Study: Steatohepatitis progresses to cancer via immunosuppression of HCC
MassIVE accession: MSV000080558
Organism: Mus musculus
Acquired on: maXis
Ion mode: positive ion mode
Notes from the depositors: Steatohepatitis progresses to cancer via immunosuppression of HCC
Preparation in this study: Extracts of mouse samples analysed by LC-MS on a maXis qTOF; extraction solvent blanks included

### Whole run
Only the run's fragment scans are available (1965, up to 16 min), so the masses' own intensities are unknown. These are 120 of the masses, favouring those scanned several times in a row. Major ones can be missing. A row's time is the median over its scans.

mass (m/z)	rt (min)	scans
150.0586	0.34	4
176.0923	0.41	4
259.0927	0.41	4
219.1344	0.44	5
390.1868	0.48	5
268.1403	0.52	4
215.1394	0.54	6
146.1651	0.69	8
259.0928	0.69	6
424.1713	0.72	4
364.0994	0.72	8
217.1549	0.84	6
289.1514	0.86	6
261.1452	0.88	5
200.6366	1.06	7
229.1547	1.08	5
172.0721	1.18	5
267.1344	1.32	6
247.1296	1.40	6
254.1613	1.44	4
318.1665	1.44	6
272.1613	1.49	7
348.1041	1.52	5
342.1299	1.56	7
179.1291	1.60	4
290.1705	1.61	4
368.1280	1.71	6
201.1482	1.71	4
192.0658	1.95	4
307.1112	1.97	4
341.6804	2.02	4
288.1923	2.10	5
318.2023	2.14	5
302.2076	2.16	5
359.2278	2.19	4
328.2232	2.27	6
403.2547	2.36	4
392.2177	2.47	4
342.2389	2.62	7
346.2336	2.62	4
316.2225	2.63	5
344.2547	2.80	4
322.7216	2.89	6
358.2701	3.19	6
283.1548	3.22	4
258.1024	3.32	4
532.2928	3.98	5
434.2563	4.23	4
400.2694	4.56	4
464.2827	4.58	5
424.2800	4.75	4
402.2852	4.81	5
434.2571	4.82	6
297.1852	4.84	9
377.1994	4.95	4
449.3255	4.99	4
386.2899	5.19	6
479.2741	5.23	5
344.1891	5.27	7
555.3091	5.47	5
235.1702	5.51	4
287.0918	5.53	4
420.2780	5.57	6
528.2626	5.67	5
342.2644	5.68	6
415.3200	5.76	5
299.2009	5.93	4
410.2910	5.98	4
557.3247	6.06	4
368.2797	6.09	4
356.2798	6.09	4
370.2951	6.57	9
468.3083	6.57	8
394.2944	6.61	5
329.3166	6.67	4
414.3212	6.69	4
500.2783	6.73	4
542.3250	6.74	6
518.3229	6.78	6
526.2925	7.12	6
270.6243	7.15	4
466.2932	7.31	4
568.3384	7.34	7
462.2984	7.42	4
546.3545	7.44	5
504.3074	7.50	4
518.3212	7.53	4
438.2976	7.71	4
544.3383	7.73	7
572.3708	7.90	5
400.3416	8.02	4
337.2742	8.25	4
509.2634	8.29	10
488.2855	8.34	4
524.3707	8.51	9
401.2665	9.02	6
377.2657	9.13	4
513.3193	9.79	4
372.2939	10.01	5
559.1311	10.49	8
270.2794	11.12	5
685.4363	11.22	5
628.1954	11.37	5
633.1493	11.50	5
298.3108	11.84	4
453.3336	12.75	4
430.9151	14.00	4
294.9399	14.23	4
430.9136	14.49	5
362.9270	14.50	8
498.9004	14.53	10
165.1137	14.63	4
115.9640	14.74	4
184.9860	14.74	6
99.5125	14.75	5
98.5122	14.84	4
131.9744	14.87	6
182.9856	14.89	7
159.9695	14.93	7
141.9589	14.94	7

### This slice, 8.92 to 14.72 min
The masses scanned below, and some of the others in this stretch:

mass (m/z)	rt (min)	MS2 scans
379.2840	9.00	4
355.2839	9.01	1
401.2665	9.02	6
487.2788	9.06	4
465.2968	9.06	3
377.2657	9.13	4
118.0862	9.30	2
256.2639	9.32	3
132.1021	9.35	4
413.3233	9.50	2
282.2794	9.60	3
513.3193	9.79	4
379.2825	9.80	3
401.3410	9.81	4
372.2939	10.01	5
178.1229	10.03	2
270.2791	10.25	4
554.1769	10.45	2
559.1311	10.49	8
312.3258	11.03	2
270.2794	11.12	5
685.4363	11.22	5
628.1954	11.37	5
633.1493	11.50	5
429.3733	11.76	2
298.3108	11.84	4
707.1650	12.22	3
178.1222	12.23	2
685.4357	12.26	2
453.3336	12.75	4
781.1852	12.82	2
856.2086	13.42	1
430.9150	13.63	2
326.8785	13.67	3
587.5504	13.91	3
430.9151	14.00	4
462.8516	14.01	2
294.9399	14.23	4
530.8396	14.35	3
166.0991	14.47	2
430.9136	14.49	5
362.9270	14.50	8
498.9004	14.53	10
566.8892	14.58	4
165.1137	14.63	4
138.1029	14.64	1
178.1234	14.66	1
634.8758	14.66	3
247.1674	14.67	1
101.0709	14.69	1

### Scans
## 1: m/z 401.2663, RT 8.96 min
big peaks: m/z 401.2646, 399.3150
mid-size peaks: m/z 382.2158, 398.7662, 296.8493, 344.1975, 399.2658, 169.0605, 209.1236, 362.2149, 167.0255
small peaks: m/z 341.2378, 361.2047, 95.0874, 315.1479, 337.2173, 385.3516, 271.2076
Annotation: Best ion formula, uncertain: C23H38NaO4+. A better scan would help confirm this.

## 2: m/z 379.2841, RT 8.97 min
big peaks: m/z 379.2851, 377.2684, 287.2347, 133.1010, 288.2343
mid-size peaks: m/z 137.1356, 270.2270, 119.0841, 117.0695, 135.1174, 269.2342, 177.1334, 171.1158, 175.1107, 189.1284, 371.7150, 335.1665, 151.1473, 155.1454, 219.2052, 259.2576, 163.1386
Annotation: Best ion formula, uncertain: C23H39O4+.

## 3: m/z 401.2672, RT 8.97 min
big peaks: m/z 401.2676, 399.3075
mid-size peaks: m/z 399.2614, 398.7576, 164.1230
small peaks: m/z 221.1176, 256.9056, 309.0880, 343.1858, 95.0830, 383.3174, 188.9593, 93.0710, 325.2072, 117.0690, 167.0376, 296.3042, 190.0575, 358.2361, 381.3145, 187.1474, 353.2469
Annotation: Best ion formula, uncertain: C23H38NaO4+. A better scan would help confirm this.

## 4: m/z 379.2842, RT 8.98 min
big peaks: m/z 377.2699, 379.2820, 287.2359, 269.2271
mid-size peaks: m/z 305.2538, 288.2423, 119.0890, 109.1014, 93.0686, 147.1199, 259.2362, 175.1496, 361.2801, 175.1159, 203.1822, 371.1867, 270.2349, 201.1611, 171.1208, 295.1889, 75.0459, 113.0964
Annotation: Best ion formula, uncertain: C23H39O4+.

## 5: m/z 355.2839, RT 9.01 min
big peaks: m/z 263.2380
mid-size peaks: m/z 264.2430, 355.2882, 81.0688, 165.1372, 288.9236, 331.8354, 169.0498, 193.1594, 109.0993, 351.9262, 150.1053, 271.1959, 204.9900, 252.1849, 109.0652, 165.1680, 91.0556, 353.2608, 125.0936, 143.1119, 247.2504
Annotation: Best ion formula, uncertain: C21H39O4+.
Annotated peaks: m/z 263.2380 C18H31O+; m/z 193.1594 C13H21O+; m/z 109.0652 C7H9O+; m/z 91.0556 C7H7+; m/z 81.0688 C6H9+

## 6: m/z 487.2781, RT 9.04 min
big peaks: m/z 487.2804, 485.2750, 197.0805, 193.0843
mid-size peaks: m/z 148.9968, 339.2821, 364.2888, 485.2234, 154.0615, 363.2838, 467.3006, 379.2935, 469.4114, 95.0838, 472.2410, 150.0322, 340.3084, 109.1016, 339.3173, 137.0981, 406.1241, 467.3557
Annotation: Likely formula C23H45O7P ([M+Na]+, ion C23H45NaO7P+). Another ion of the same compound would help confirm this.
Annotated peaks: m/z 487.2804 precursor; m/z 379.2935 C20H44O4P+; m/z 363.2838 C21H40NaO3+; m/z 197.0805 C10H13O4+; m/z 148.9968 C2H7NaO4P+; m/z 109.1016 C8H13+

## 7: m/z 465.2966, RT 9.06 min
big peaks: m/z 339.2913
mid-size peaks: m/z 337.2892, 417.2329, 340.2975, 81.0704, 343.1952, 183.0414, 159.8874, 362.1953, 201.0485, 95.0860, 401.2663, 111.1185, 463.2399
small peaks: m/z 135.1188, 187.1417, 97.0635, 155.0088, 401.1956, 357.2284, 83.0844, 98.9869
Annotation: Elutes with scan 6, and together they fit one molecule, C23H45O7P, as [M+Na]+ there and [M+H]+ here. That would make the ion C23H46O7P+.
Candidates for C23H45O7P [M+H]+, with the chance of each: CCCCCCCCC=CCCCCCCCC(=O)OCC(O)COP(=O)(O)OCC: 38%; CCCCCCCCC=CCCCCCCCC(=O)OCC(O)COP(=O)(OC)OC: 6%; none of these: 56%
Annotated peaks: m/z 401.2663 C18H42O7P+; m/z 339.2913 C21H39O3+; m/z 337.2892 C18H42O3P+; m/z 183.0414 C5H12O5P+; m/z 155.0088 C3H8O5P+; m/z 97.0635 C6H9O+; m/z 95.0860 C7H11+; m/z 83.0844 C6H11+; m/z 81.0704 C6H9+

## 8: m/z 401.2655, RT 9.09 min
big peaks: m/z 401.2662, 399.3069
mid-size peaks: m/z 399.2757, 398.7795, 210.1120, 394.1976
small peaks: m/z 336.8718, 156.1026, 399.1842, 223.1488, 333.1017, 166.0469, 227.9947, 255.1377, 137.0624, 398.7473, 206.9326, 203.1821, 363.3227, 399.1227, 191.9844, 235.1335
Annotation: Best ion formula, uncertain: C23H38NaO4+. A better scan would help confirm this.

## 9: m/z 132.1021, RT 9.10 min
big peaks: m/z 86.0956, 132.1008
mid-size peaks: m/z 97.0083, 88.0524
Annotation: Likely formula C6H13NO2 ([M+H]+, ion C6H14NO2+). Class: Carboxylic acids and derivatives.
Annotated peaks: m/z 132.1008 precursor; m/z 86.0956 C5H12N+

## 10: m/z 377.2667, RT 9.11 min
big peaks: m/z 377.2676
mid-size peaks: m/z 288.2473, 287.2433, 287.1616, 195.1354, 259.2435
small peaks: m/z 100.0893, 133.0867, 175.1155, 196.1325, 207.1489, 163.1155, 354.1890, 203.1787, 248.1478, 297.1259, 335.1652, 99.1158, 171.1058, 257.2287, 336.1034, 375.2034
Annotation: Best ion formula, uncertain: C23H37O4+. A better scan would help confirm this.

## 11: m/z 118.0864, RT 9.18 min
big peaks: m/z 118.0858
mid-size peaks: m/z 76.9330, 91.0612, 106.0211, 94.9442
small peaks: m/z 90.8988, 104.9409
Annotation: Best ion formula, uncertain: C5H12NO2+.

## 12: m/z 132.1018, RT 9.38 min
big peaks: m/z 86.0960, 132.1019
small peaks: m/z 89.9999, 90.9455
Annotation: Likely formula C6H13NO2 ([M+H]+, ion C6H14NO2+). Class: Carboxylic acids and derivatives.
Annotated peaks: m/z 132.1019 precursor; m/z 86.0960 C5H12N+

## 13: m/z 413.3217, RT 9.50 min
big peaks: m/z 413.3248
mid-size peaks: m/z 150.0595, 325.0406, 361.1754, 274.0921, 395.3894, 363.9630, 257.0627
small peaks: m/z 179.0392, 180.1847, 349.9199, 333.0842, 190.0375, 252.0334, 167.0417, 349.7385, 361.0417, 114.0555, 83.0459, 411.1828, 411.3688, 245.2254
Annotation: Best ion formula, uncertain: C22H46NaO5+. Another ion of the same compound would help confirm this.

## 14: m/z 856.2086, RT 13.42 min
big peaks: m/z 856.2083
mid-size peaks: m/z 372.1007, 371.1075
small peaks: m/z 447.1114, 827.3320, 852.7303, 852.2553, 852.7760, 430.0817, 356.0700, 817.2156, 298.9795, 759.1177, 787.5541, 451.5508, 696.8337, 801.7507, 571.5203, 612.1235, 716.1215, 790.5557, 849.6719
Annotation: Best ion formula, uncertain: C42H40NaO18+. What was isolated is the M+1 isotope of that ion.

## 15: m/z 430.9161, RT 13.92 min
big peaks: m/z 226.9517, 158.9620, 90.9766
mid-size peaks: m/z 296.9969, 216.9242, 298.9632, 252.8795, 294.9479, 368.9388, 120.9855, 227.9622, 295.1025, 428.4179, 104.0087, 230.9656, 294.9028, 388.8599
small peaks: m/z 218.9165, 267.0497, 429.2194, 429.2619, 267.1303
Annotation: Likely salt cluster ion.

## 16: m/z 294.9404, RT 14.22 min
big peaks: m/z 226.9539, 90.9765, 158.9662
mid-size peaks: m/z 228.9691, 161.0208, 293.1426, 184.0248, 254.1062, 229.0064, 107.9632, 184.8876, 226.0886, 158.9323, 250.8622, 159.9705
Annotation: Likely salt cluster ion.

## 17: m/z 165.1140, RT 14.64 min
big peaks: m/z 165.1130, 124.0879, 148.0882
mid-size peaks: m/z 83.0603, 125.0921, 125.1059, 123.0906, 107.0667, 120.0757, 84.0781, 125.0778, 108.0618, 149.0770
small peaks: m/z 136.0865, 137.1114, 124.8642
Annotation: Best ion formula, uncertain: C8H13N4+.
Annotated peaks: m/z 165.1130 precursor; m/z 148.0882 C8H10N3+; m/z 136.0865 C7H10N3+; m/z 125.1059 C7H13N2+; m/z 124.0879 C6H10N3+; m/z 123.0906 C7H11N2+; m/z 83.0603 C4H7N2+

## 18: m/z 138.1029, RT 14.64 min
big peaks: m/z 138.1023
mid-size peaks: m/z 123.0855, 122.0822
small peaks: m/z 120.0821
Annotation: Best ion formula, uncertain: C7H12N3+.

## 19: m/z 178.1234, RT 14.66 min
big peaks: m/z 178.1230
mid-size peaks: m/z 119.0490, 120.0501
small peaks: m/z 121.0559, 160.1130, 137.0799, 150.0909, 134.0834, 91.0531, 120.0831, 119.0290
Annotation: Best ion formula, uncertain: C11H16NO+.
Annotated peaks: m/z 178.1230 precursor; m/z 160.1130 C11H14N+; m/z 150.0909 C9H12NO+; m/z 119.0490 C8H7O+; m/z 91.0531 C7H7+

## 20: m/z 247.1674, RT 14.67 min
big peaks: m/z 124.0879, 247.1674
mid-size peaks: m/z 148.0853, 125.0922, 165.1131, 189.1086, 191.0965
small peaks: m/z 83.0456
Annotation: Composition C12H19N6+; not identified further. A better scan would help confirm this.
Annotated peaks: m/z 247.1674 precursor; m/z 165.1131 C8H13N4+; m/z 148.0853 C8H10N3+; m/z 124.0879 C6H10N3+

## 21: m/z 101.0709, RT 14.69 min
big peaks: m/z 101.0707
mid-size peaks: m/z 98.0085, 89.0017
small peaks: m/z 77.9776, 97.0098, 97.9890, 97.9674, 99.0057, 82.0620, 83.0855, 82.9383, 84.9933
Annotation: Best ion formula, uncertain: C4H9N2O+.

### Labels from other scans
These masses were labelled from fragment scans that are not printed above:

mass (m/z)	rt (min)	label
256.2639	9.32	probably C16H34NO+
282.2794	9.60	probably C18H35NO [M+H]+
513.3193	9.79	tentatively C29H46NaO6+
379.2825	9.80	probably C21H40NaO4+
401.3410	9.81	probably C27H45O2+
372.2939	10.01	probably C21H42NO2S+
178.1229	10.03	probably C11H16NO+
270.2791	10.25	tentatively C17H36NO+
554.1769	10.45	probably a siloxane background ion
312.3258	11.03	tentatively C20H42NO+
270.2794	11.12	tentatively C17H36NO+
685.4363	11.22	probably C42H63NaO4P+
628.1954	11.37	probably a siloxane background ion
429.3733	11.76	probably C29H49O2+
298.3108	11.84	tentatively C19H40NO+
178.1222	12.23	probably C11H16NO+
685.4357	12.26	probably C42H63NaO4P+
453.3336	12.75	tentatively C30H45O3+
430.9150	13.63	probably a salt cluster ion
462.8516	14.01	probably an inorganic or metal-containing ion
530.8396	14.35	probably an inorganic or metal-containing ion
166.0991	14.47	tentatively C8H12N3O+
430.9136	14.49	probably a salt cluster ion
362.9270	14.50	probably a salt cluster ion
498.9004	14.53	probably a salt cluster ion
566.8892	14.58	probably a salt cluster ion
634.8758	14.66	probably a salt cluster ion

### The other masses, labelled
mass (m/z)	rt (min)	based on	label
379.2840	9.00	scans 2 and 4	tentatively C23H39O4+
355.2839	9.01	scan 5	tentatively C21H39O4+
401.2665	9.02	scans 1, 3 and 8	tentatively C23H38NaO4+
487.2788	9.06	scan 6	probably C23H45O7P [M+Na]+
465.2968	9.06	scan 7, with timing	probably [M+H]+ of the molecule that gives 487.2788 (C23H45O7P)
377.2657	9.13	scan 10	tentatively C23H37O4+
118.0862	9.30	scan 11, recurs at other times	tentatively C5H12NO2+ (perhaps background, or a peak's tail)
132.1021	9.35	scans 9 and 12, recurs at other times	probably C6H13NO2 [M+H]+ (perhaps background, or a peak's tail)
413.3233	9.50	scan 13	tentatively C22H46NaO5+
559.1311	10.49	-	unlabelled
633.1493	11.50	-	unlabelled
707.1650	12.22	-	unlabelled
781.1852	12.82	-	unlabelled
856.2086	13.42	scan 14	perhaps an isotope peak of C42H40NaO18+
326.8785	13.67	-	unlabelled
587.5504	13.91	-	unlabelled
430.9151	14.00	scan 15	probably a salt cluster ion
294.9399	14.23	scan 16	probably a salt cluster ion
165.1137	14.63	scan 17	tentatively C8H13N4+
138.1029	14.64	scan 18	tentatively C7H12N3+
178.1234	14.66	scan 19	tentatively C11H16NO+
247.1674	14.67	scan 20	probably C12H19N6+
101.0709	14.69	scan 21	tentatively C4H9N2O+

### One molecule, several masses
- At 9.06 min, 2 masses probably come from one molecule, C23H45O7P: 487.2788 [M+Na]+ and 465.2968 [M+H]+.